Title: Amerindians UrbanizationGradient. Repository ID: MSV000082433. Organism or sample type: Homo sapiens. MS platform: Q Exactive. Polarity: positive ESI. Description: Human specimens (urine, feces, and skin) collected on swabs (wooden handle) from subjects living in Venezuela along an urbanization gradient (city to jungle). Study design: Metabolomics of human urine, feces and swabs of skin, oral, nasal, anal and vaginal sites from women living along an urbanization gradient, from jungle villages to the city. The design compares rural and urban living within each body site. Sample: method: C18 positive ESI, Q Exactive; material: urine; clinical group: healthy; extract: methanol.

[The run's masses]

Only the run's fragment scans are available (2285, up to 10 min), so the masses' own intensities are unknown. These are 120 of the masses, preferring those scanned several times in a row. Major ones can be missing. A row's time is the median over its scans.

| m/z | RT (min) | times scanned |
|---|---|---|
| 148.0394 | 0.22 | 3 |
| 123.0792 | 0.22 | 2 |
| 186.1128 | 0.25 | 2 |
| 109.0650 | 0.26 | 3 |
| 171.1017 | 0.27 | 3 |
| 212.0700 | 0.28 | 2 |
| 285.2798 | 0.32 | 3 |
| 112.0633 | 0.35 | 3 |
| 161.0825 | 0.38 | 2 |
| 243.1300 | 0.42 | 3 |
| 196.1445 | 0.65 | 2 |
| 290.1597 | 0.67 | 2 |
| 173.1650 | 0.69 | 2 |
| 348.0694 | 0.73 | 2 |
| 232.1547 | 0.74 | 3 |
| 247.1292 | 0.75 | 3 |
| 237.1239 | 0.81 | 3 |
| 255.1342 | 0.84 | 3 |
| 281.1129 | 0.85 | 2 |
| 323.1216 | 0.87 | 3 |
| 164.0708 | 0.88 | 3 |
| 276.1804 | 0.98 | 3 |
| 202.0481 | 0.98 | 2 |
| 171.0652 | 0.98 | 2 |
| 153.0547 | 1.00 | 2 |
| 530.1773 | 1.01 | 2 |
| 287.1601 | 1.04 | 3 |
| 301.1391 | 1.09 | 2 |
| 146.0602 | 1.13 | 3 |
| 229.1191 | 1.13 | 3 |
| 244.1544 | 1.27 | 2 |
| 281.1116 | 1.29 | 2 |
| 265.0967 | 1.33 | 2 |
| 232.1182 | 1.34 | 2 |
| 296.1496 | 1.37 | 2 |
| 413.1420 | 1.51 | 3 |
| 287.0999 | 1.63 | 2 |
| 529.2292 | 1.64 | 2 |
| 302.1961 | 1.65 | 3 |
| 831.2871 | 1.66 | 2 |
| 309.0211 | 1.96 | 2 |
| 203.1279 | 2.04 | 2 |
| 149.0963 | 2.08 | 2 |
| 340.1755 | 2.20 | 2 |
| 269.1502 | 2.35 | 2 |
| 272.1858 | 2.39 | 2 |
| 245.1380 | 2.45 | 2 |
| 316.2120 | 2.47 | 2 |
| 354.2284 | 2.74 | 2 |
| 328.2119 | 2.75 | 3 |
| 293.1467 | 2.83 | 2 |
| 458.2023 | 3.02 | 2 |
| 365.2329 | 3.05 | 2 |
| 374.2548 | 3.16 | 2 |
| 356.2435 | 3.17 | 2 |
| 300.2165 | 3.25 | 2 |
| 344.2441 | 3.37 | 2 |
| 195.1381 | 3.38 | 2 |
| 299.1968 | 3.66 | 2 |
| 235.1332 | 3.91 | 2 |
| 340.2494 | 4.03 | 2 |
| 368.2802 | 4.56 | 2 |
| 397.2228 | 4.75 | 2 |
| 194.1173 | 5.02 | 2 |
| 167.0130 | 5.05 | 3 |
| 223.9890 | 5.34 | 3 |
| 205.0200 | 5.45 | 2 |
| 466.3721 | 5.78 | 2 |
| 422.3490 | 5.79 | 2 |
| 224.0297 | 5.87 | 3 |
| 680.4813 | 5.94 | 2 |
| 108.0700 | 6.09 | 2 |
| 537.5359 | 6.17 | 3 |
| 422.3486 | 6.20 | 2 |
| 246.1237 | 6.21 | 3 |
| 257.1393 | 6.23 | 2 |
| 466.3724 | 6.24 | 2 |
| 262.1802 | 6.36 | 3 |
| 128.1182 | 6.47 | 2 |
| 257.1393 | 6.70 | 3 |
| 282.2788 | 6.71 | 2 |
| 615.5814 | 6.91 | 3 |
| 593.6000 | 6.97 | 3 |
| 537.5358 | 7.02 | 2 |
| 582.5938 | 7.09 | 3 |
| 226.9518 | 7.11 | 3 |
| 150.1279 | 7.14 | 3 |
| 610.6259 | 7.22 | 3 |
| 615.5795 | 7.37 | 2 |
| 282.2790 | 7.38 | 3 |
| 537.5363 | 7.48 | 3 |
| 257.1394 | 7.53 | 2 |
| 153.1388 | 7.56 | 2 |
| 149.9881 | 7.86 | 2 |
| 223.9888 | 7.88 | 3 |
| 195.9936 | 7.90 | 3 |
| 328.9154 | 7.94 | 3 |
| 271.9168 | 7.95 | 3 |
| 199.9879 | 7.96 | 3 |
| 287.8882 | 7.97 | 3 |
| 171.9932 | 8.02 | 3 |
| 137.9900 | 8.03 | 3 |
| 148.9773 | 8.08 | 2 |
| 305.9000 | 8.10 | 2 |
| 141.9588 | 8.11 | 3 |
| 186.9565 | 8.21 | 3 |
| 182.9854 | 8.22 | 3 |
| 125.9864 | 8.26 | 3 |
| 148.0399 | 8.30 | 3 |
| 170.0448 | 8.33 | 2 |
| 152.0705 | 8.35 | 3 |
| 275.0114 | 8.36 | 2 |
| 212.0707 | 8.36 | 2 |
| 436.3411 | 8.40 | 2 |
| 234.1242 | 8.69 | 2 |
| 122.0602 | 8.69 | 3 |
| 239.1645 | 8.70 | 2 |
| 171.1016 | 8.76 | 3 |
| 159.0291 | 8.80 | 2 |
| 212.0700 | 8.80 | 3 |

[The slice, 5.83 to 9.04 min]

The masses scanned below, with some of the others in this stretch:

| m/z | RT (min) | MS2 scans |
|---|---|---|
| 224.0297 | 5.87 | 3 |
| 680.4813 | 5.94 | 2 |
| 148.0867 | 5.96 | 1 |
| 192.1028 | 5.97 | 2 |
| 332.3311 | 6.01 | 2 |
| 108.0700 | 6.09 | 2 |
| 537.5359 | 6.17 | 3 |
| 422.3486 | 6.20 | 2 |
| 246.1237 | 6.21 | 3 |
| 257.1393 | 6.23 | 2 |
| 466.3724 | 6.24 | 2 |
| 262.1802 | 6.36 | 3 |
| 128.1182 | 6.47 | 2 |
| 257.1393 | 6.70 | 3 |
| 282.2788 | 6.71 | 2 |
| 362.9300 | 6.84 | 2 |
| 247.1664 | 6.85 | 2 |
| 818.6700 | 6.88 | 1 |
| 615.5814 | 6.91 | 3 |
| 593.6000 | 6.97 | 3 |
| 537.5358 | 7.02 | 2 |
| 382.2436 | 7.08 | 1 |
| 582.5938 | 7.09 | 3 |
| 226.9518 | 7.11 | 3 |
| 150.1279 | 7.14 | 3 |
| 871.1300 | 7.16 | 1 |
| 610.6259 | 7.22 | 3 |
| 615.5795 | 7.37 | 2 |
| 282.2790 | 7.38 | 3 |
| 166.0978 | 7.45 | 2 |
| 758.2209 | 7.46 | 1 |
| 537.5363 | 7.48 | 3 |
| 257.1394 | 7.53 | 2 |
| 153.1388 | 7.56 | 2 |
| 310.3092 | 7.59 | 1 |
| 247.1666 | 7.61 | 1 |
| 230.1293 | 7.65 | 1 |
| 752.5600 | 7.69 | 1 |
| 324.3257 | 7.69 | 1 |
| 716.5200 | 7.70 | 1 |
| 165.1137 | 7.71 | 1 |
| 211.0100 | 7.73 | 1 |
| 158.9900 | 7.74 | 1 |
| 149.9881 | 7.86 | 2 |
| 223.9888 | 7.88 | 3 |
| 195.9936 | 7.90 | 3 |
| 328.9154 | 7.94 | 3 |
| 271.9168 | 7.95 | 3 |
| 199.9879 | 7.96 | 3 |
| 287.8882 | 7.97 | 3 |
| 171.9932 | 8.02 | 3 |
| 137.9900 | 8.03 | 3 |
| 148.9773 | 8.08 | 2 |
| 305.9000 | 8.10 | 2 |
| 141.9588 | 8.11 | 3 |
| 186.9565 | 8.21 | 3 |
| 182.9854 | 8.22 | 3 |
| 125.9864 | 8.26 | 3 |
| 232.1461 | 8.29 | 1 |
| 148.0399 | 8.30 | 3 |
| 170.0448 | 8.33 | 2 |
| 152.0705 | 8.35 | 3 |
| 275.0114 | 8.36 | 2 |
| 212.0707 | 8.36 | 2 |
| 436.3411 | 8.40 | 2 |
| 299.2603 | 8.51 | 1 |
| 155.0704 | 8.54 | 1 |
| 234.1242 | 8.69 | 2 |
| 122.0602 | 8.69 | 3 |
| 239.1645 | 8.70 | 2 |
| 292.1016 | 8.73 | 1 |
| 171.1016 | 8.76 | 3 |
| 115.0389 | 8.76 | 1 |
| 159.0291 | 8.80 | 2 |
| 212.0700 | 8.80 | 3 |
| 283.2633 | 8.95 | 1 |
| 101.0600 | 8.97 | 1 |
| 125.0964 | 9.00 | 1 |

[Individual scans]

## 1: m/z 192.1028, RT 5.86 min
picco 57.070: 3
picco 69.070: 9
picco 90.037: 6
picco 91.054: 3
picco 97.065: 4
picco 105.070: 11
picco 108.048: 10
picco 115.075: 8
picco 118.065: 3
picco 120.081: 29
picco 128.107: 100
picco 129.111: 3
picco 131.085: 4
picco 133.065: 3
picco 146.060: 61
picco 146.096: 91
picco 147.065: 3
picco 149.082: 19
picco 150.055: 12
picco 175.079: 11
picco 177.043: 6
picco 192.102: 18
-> The ion is C11H14NO2+. Confidence 1.00.
Peak assignments: 192.102: C11H14NO2+ precursor; 150.055: C8H8NO2+ (loss of C3H6); 146.096: C10H12N+ (loss of CH2O2); 146.060: C9H8NO+ (loss of C2H6O); 120.081: C8H10N+ (loss of C3H4O2); 115.075: C6H11O2+ (loss of C5H3N); 105.070: C8H9+ (loss of C3H5NO2); 69.070: C5H9+

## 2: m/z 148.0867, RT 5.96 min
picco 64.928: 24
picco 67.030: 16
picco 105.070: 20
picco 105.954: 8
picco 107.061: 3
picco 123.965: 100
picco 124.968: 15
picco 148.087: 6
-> Ion formula probably C8H10N3+. Much of the strong signal is not assigned to this ion.

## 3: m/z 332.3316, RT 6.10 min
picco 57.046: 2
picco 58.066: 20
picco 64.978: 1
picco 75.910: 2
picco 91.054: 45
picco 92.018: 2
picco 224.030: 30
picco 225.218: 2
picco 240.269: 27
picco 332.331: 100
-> Benzyl-dimethyl-tetradecylammonium, CCCCCCCCCCCCCC[N+](C)(C)Cc1ccccc1 or a close isomer (C23H42N, [M]+). Confidence 0.93. Likely class: Benzene and substituted derivatives.
Peak assignments: 332.331: C23H42N+ precursor; 240.269: C16H34N+ (loss of C7H8); 91.054: C7H7+; 58.066: C3H8N+

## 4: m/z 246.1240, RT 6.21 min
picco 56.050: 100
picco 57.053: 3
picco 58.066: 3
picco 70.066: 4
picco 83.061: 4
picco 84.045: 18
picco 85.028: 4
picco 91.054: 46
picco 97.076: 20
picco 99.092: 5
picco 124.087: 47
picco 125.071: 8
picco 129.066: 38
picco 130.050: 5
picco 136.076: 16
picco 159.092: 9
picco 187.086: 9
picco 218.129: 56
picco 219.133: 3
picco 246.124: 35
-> The ion is C13H16N3O2+. Confidence 0.99.
Candidates for C13H15N3O2 [M+H]+, with the chance of each: Cc1c(N(C)C=O)c(=O)n(-c2ccccc2)n1C 0.26; something else 0.74
Peak assignments: 246.124: C13H16N3O2+ precursor; 218.129: C12H16N3O+ (loss of CO); 187.086: C11H11N2O+ (loss of C2H5NO); 159.092: C10H11N2+ (loss of C3H5NO2); 136.076: C8H10NO+; 129.066: C5H9N2O2+; 125.071: C6H9N2O+; 124.087: C6H10N3+; 99.092: C5H11N2+; 97.076: C5H9N2+; 91.054: C7H7+; 85.028: C4H5O2+; 84.045: C4H6NO+; 83.061: C4H7N2+; 56.050: C3H6N+

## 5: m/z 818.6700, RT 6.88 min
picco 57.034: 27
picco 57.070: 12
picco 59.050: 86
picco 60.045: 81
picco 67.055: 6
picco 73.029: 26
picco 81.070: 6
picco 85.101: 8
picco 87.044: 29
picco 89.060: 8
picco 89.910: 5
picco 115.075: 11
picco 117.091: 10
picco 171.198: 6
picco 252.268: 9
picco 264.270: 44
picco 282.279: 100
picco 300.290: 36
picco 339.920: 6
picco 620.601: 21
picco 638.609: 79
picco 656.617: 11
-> Ion C46H92NO10+, likely [M+H]+ of C46H91NO10; structure open. Confidence 0.95.
Peak assignments: 656.617: C40H82NO5+; 638.609: C40H80NO4+; 620.601: C40H78NO3+; 300.290: C18H38NO2+; 282.279: C18H36NO+; 264.270: C18H34N+; 252.268: C17H34N+; 117.091: C6H13O2+; 115.075: C6H11O2+; 87.044: C4H7O2+; 85.101: C6H13+; 81.070: C6H9+; 73.029: C3H5O2+; 67.055: C5H7+; 60.045: C2H6NO+; 59.050: C3H7O+; 57.070: C4H9+; 57.034: C3H5O+

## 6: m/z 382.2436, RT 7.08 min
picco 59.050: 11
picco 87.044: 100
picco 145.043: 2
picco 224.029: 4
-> Ion C17H36NO8+, likely [M+NH4]+ of C17H32O8; structure open. Confidence 0.97.
Peak assignments: 87.044: C4H7O2+; 59.050: C3H7O+

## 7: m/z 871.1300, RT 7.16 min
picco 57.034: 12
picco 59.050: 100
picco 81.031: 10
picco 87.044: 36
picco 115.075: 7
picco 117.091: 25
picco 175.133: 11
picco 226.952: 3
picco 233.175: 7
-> Small ions: 117.091 C6H13O2+, 115.075 C6H11O2+, 87.044 C4H7O2+, 59.050 C3H7O+, 57.034 C3H5O+. Formula: undetermined. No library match.

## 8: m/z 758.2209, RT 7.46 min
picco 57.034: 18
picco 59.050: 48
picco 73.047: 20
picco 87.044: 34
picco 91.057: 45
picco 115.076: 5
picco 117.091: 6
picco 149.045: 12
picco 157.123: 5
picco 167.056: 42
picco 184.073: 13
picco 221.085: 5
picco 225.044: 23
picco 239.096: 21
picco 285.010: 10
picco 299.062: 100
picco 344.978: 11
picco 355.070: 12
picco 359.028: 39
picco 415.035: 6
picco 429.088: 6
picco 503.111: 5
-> Reads as siloxane background ion. Confidence 0.95.

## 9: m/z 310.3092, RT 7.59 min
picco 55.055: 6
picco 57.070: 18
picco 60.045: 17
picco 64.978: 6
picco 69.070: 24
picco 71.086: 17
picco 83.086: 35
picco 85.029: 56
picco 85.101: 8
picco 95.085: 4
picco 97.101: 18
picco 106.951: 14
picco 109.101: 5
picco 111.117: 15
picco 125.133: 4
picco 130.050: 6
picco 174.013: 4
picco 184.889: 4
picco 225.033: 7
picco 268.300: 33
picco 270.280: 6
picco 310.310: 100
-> The ion is C20H40NO+. Possibly formed in the source. Confidence 1.00.
Peak assignments: 310.310: C20H40NO+ precursor; 270.280: C17H36NO+ (loss of C3H4); 268.300: C18H38N+ (loss of C2H2O); 125.133: C9H17+; 111.117: C8H15+; 109.101: C8H13+; 97.101: C7H13+; 95.085: C7H11+; 85.101: C6H13+; 83.086: C6H11+; 71.086: C5H11+; 69.070: C5H9+; 60.045: C2H6NO+; 57.070: C4H9+; 55.055: C4H7+

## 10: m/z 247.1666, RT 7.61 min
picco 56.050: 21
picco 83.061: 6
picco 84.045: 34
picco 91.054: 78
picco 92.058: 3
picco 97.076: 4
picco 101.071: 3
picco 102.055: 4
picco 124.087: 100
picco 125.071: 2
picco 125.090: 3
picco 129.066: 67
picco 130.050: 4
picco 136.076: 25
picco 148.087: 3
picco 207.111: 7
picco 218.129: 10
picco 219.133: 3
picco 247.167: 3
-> Ion formula probably C12H19N6+. Another ion of the same compound would help confirm this. Confidence 0.53.
Peak assignments: 247.167: C12H19N6+ precursor; 124.087: C6H10N3+; 97.076: C5H9N2+; 91.054: C7H7+; 83.061: C4H7N2+; 56.050: C3H6N+

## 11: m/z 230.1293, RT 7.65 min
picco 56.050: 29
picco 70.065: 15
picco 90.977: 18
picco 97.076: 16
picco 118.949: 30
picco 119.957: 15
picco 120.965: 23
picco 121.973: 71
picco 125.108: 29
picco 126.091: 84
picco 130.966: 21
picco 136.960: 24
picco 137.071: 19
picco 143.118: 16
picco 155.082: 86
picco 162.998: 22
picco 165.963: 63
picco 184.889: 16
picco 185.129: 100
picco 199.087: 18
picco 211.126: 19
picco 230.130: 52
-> Precursor loses CH5N to 199.087. Small ions: 137.071 C7H9N2O+, 126.091 C7H12NO+, 97.076 C5H9N2+, 70.065 C4H8N+, 56.050 C3H6N+. Formula: undetermined. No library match.

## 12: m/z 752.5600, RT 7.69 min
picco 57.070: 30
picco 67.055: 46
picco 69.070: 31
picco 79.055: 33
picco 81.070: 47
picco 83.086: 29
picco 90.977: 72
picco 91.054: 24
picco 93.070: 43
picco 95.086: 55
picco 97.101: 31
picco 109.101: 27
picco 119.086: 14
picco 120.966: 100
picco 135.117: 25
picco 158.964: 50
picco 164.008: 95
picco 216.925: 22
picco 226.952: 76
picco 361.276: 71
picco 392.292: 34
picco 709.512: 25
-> Ion formula probably C43H79NO7P+. Confidence 0.77.
Peak assignments: 392.292: C20H43NO4P+; 361.276: C23H37O3+; 135.117: C10H15+; 119.086: C9H11+; 109.101: C8H13+; 97.101: C7H13+; 95.086: C7H11+; 93.070: C7H9+; 91.054: C7H7+; 83.086: C6H11+; 81.070: C6H9+; 79.055: C6H7+; 69.070: C5H9+; 67.055: C5H7+; 57.070: C4H9+

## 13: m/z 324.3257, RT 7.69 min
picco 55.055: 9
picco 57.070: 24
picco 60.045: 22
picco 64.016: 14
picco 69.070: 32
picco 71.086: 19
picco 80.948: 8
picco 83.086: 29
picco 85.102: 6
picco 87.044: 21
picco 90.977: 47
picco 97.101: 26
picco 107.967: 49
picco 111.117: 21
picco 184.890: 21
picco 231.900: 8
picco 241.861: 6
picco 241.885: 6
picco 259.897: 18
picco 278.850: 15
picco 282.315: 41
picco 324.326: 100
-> Precursor loses C2H2O to 282.315. Small ions: 111.117 C8H15+, 97.101 C7H13+, 87.044 C4H7O2+, 85.102 C6H13+, 83.086 C6H11+, 71.086 C5H11+, 69.070 C5H9+, 60.045 C2H6NO+, 57.070 C4H9+, 55.055 C4H7+. Formula: undetermined. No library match.

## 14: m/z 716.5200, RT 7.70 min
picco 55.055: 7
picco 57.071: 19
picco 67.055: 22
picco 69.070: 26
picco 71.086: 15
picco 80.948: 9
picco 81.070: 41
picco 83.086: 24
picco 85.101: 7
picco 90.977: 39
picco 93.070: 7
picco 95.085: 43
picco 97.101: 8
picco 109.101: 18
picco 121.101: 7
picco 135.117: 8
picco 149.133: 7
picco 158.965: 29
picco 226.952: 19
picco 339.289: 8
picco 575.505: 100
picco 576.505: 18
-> The ion is C39H75NO8P+. Confidence 1.00.
Peak assignments: 575.505: C37H67O4+; 339.289: C21H39O3+; 149.133: C11H17+; 135.117: C10H15+; 121.101: C9H13+; 109.101: C8H13+; 97.101: C7H13+; 95.085: C7H11+; 93.070: C7H9+; 85.101: C6H13+; 83.086: C6H11+; 81.070: C6H9+; 71.086: C5H11+; 69.070: C5H9+; 67.055: C5H7+; 57.071: C4H9+; 55.055: C4H7+

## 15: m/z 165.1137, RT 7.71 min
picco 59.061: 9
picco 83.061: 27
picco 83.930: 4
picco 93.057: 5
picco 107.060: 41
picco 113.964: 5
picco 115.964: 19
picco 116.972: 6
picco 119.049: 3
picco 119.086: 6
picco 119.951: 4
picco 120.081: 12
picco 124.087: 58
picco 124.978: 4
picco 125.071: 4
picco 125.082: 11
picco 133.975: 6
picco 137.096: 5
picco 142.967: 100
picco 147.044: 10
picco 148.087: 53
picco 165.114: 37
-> The ion is C8H13N4+. Confidence 1.00.
Peak assignments: 165.114: C8H13N4+ precursor; 148.087: C8H10N3+ (loss of NH3); 125.082: C5H9N4+ (loss of C3H4); 124.087: C6H10N3+ (loss of C2H3N); 107.060: C6H7N2+ (loss of C2H6N2); 83.061: C4H7N2+ (loss of C4H6N2); 59.061: C2H7N2+

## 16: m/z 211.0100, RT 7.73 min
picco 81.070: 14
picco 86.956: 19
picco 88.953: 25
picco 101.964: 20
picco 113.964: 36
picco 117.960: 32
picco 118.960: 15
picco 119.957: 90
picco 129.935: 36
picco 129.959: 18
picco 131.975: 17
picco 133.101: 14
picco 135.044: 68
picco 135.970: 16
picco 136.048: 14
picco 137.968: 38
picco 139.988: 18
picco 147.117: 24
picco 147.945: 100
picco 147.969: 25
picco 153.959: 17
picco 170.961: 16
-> Reads as inorganic or metal-containing ion. Confidence 0.80.

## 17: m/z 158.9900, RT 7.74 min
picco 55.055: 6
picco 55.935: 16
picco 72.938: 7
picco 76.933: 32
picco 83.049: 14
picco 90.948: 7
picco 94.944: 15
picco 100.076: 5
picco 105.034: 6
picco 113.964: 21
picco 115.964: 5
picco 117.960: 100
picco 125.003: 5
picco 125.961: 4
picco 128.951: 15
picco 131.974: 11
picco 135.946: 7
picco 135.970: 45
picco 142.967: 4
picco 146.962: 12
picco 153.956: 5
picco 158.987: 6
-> Reads as inorganic or metal-containing ion. Confidence 0.80.

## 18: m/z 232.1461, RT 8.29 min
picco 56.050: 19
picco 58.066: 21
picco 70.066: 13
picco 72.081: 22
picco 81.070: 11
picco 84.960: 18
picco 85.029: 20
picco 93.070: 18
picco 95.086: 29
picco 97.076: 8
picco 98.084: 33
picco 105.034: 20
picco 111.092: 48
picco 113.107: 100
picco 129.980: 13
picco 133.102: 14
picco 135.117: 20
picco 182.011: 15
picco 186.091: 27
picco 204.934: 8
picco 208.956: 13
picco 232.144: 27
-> Best structure, with high confidence: Aminopyrine, Cc1c(N(C)C)c(=O)n(-c2ccccc2)n1C (C13H17N3O, [M+H]+). Confidence 0.93.
Candidates for C13H17N3O [M+H]+, with the chance of each: Aminopyrine, Cc1c(N(C)C)c(=O)n(-c2ccccc2)n1C 0.93; something else 0.07
Peak assignments: 232.144: C13H18N3O+ precursor; 135.117: C10H15+ (loss of C3H3N3O); 133.102: C10H13+ (loss of C3H5N3O); 113.107: C6H13N2+; 111.092: C6H11N2+; 105.034: C7H5O+; 97.076: C5H9N2+; 95.086: C7H11+; 93.070: C7H9+; 81.070: C6H9+; 72.081: C4H10N+; 70.066: C4H8N+; 58.066: C3H8N+; 56.050: C3H6N+

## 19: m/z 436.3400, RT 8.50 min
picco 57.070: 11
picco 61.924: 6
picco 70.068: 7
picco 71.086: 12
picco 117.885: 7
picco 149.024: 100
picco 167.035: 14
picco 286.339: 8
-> Ion C26H46NO4+, likely [M+NH4]+ of C26H42O4; structure open. Confidence 0.97. Likely class: Benzene and substituted derivatives.
Peak assignments: 167.035: C8H7O4+; 149.024: C8H5O3+; 71.086: C5H11+; 57.070: C4H9+

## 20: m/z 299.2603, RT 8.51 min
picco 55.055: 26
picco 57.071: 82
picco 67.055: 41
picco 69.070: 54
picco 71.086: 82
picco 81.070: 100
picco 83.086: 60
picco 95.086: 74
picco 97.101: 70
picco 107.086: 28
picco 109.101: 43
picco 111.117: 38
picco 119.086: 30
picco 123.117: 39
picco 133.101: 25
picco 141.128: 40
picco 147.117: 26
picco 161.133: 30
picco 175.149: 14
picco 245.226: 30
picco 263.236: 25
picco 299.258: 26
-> Ion C18H35O3+, likely [M+H]+ of C18H34O3; structure open. Confidence 0.83. Likely class: Fatty Acyls.
Candidates for C18H34O3 [M+H]+, with the chance of each: 9-Oxooctadecanoic acid, CCCCCCCCCC(=O)CCCCCCCC(=O)O 0.46; 10-Oxooctadecanoic acid, CCCCCCCCC(=O)CCCCCCCCC(=O)O 0.05; FA 18:1+1O, CCCCCCCCC1OC1CCCCCCCC(=O)O 0.04; something else 0.45
Peak assignments: 299.258: C18H35O3+ precursor; 263.236: C18H31O+ (loss of 2 H2O); 245.226: C18H29+ (loss of 3 H2O); 161.133: C12H17+; 147.117: C11H15+; 141.128: C9H17O+; 133.101: C10H13+; 123.117: C9H15+; 119.086: C9H11+; 111.117: C8H15+; 109.101: C8H13+; 107.086: C8H11+; 97.101: C7H13+; 95.086: C7H11+; 83.086: C6H11+; 81.070: C6H9+; 71.086: C5H11+; 69.070: C5H9+; 67.055: C5H7+; 57.071: C4H9+; 55.055: C4H7+

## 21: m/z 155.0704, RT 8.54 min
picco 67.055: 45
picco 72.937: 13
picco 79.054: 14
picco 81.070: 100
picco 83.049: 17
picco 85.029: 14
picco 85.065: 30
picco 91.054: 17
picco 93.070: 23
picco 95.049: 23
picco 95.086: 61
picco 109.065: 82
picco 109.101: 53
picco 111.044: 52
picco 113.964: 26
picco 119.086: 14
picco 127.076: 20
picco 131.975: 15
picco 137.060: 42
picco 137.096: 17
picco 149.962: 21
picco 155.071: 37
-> The ion is C8H11O3+. Confidence 0.98.
Peak assignments: 155.071: C8H11O3+ precursor; 137.060: C8H9O2+ (loss of H2O); 127.076: C7H11O2+ (loss of CO); 111.044: C6H7O2+ (loss of C2H4O); 109.065: C7H9O+ (loss of CH2O2); 95.049: C6H7O+ (loss of C2H4O2); 93.070: C7H9+ (loss of CH2O3); 91.054: C7H7+ (loss of CH2O2 + H2O); 85.065: C5H9O+ (loss of C3H2O2); 85.029: C4H5O2+ (loss of C4H6O); 83.049: C5H7O+ (loss of C3H4O2); 81.070: C6H9+ (loss of C2H2O3); 79.054: C6H7+ (loss of C2H4O3); 67.055: C5H7+ (loss of C3H4O3)

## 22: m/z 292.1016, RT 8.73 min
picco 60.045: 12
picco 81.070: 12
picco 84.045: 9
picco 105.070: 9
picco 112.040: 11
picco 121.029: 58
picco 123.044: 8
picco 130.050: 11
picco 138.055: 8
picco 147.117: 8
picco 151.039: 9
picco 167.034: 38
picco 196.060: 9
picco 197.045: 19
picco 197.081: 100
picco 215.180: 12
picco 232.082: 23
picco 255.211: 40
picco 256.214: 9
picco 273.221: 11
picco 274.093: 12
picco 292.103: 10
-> The ion is C11H18NO8+. Confidence 0.99.
Peak assignments: 292.103: C11H18NO8+ precursor; 274.093: C11H16NO7+ (loss of H2O); 232.082: C9H14NO6+ (loss of C2H4O2); 197.081: C10H13O4+ (loss of CH5NO4); 197.045: C9H9O5+; 196.060: C9H10NO4+; 167.034: C8H7O4+; 151.039: C8H7O3+; 138.055: C7H8NO2+; 130.050: C5H8NO3+; 123.044: C7H7O2+; 121.029: C7H5O2+; 112.040: C5H6NO2+; 105.070: C8H9+; 84.045: C4H6NO+; 81.070: C6H9+; 60.045: C2H6NO+

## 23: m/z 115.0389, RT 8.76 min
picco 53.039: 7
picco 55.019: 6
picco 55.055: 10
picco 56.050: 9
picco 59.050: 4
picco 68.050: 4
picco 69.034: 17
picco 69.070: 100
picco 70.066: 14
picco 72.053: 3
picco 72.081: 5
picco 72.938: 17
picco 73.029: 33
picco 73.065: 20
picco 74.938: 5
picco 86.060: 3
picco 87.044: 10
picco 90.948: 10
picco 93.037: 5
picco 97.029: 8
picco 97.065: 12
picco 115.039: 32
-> Precursor loses C2H2O to 73.029, CH2O2 to 69.034. Small ions: 97.029 C5H5O2+, 87.044 C4H7O2+, 73.029 C3H5O2+, 69.034 C4H5O+, 55.055 C4H7+, 55.019 C3H3O+, 53.039 C4H5+. Formula: undetermined. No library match.

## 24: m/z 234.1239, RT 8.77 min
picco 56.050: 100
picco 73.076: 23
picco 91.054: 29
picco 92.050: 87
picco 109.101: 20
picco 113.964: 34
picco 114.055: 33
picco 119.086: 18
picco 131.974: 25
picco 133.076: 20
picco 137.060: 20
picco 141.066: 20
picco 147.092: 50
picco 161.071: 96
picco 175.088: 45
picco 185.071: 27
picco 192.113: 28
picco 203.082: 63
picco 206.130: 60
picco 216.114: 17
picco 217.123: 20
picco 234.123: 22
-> Ion formula probably C12H16N3O2+. Confidence 0.78.
Peak assignments: 234.123: C12H16N3O2+ precursor; 216.114: C12H14N3O+ (loss of H2O); 206.130: C11H16N3O+ (loss of CO); 203.082: C11H11N2O2+ (loss of CH5N); 192.113: C10H14N3O+ (loss of C2H2O); 185.071: C11H9N2O+; 175.088: C10H11N2O+ (loss of C2H5NO); 161.071: C9H9N2O+ (loss of C3H7NO); 147.092: C9H11N2+ (loss of C3H5NO2); 141.066: C6H9N2O2+ (loss of C6H7N); 137.060: C8H9O2+ (loss of C4H7N3); 133.076: C8H9N2+; 119.086: C9H11+; 114.055: C5H8NO2+; 109.101: C8H13+; 92.050: C6H6N+; 91.054: C7H7+; 73.076: C3H9N2+; 56.050: C3H6N+

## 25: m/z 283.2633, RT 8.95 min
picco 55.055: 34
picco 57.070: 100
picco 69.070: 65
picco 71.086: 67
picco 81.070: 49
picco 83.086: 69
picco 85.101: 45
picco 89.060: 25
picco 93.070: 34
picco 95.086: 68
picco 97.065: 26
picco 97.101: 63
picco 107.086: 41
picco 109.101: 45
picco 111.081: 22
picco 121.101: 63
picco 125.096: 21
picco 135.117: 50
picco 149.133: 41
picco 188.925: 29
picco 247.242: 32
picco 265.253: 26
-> The ion is C18H35O2+. Confidence 1.00.
Peak assignments: 265.253: C18H33O+ (loss of H2O); 247.242: C18H31+ (loss of 2 H2O); 149.133: C11H17+; 135.117: C10H15+; 125.096: C8H13O+; 121.101: C9H13+; 111.081: C7H11O+; 109.101: C8H13+; 107.086: C8H11+; 97.101: C7H13+; 97.065: C6H9O+; 95.086: C7H11+; 93.070: C7H9+; 85.101: C6H13+; 83.086: C6H11+; 81.070: C6H9+; 71.086: C5H11+; 69.070: C5H9+; 57.070: C4H9+; 55.055: C4H7+

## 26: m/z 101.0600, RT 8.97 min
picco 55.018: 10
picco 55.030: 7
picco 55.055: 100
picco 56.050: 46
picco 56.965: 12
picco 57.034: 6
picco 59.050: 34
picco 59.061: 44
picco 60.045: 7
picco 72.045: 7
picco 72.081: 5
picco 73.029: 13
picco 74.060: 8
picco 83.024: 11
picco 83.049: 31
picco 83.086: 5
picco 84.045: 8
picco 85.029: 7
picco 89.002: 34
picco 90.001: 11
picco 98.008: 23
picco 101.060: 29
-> Ion C5H9O2+, likely [M+H]+ of C5H8O2; structure open. Confidence 0.94.
Candidates for C5H8O2 [M+H]+, with the chance of each: 5-valerolactone, O=C1CCCCO1 0.25; pent-2-enoic acid, CCC=CC(=O)O 0.11; 4-ethyloxetan-2-one, CCC1CC(=O)O1 0.03; Cyclobutanecarboxylic acid, O=C(O)C1CCC1 0.03; something else 0.58
Peak assignments: 101.060: C5H9O2+ precursor; 85.029: C4H5O2+ (loss of CH4); 83.049: C5H7O+ (loss of H2O); 73.029: C3H5O2+ (loss of C2H4); 59.050: C3H7O+ (loss of C2H2O); 57.034: C3H5O+ (loss of C2H4O); 55.055: C4H7+ (loss of CH2O2); 55.018: C3H3O+ (loss of C2H6O)

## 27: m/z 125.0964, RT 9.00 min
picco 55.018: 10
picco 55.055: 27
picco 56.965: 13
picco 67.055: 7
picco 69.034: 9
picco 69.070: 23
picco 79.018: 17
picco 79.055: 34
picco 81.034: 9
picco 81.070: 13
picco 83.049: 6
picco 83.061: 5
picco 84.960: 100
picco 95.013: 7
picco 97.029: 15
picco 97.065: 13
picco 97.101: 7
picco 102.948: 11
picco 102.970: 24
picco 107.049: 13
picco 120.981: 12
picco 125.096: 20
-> The ion is C8H13O+. Much of the strong signal is not assigned to this ion.

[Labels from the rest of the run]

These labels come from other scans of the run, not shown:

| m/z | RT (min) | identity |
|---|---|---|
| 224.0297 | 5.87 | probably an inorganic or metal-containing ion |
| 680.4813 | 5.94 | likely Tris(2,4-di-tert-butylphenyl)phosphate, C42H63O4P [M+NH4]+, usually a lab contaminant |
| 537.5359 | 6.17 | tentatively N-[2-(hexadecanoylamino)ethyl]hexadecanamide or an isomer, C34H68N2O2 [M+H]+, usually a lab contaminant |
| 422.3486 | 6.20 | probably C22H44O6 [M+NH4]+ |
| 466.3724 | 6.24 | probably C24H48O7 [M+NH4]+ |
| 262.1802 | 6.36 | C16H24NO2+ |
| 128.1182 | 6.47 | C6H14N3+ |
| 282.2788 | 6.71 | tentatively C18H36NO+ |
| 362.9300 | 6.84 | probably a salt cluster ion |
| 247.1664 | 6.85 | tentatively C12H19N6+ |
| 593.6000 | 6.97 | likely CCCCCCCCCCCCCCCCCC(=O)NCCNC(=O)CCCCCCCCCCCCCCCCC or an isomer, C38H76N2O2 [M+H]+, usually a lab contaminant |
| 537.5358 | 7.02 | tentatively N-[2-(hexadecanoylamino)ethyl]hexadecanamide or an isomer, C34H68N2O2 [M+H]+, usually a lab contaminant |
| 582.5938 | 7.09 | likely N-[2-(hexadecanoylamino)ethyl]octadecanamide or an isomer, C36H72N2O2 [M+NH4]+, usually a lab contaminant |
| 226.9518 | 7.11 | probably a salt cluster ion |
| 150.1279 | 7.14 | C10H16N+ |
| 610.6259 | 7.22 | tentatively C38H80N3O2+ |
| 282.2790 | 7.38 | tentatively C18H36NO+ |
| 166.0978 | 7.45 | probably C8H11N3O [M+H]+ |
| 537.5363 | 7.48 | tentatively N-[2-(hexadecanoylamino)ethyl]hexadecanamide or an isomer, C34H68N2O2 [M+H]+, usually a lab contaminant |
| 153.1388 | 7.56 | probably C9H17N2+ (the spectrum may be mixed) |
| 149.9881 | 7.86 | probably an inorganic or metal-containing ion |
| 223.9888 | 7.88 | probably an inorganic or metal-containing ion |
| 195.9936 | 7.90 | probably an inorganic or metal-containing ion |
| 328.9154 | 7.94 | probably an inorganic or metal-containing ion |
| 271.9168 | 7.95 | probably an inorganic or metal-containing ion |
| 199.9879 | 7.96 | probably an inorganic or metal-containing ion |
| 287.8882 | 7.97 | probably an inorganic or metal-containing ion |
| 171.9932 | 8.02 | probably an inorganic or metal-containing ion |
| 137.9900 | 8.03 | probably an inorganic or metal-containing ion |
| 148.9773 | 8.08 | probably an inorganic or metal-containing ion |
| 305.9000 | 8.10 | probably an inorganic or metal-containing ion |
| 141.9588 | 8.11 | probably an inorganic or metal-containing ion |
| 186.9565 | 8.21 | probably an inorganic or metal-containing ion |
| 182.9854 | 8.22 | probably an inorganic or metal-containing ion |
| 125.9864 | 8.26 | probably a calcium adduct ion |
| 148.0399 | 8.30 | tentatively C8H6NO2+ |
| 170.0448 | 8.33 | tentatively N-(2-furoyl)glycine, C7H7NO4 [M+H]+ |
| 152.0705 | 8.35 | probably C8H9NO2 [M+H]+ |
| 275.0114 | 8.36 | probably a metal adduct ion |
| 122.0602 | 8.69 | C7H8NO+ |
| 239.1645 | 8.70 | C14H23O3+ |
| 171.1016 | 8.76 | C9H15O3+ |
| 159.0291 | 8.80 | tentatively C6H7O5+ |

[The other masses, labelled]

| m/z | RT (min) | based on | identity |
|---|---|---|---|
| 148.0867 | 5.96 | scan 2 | tentatively C8H10N3+ (the spectrum may be mixed) |
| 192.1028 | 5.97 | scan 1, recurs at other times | C11H14NO2+ (perhaps background, or a peak's tail) |
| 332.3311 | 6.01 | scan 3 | Benzyl-dimethyl-tetradecylammonium or an isomer, C23H42N [M]+, usually a lab contaminant |
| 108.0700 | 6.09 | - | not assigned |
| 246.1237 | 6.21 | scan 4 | C13H16N3O2+ |
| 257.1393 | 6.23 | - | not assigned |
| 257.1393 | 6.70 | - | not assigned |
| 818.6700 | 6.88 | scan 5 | probably C46H91NO10 [M+H]+ |
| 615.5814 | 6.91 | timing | probably [M+Na]+ of the molecule that gives 593.6000 (C38H76N2O2), usually a lab contaminant |
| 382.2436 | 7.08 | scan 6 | probably C17H32O8 [M+NH4]+ |
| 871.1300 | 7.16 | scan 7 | not assigned |
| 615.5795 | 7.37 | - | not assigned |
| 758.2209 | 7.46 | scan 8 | probably a siloxane background ion |
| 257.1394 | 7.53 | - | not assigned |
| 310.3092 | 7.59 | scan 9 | C20H40NO+ |
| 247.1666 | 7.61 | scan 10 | tentatively C12H19N6+ |
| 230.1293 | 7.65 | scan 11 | not assigned |
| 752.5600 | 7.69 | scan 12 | tentatively C43H79NO7P+ |
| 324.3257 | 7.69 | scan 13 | not assigned |
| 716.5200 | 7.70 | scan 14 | C39H75NO8P+ |
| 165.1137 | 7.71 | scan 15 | C8H13N4+ |
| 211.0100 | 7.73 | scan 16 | probably an inorganic or metal-containing ion |
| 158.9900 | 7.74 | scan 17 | probably an inorganic or metal-containing ion |
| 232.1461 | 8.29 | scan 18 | Aminopyrine, C13H17N3O [M+H]+ |
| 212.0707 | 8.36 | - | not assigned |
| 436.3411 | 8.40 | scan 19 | probably C26H42O4 [M+NH4]+ |
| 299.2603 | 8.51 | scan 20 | probably C18H34O3 [M+H]+ |
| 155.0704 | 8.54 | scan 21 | C8H11O3+ |
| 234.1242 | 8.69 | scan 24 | tentatively C12H16N3O2+ |
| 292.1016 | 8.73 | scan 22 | C11H18NO8+ |
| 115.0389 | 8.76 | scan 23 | not assigned |
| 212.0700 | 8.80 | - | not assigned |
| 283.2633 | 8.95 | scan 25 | C18H35O2+ |
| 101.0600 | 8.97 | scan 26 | probably C5H8O2 [M+H]+ |
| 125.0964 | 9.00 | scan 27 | probably C8H13O+ (the spectrum may be mixed) |

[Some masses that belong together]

- At 6.97 min, 2 masses probably come from one molecule, likely CCCCCCCCCCCCCCCCCC(=O)NCCNC(=O)CCCCCCCCCCCCCCCCC or an isomer (C38H76N2O2), usually a lab contaminant: 593.6000 [M+H]+ and 615.5814 [M+Na]+.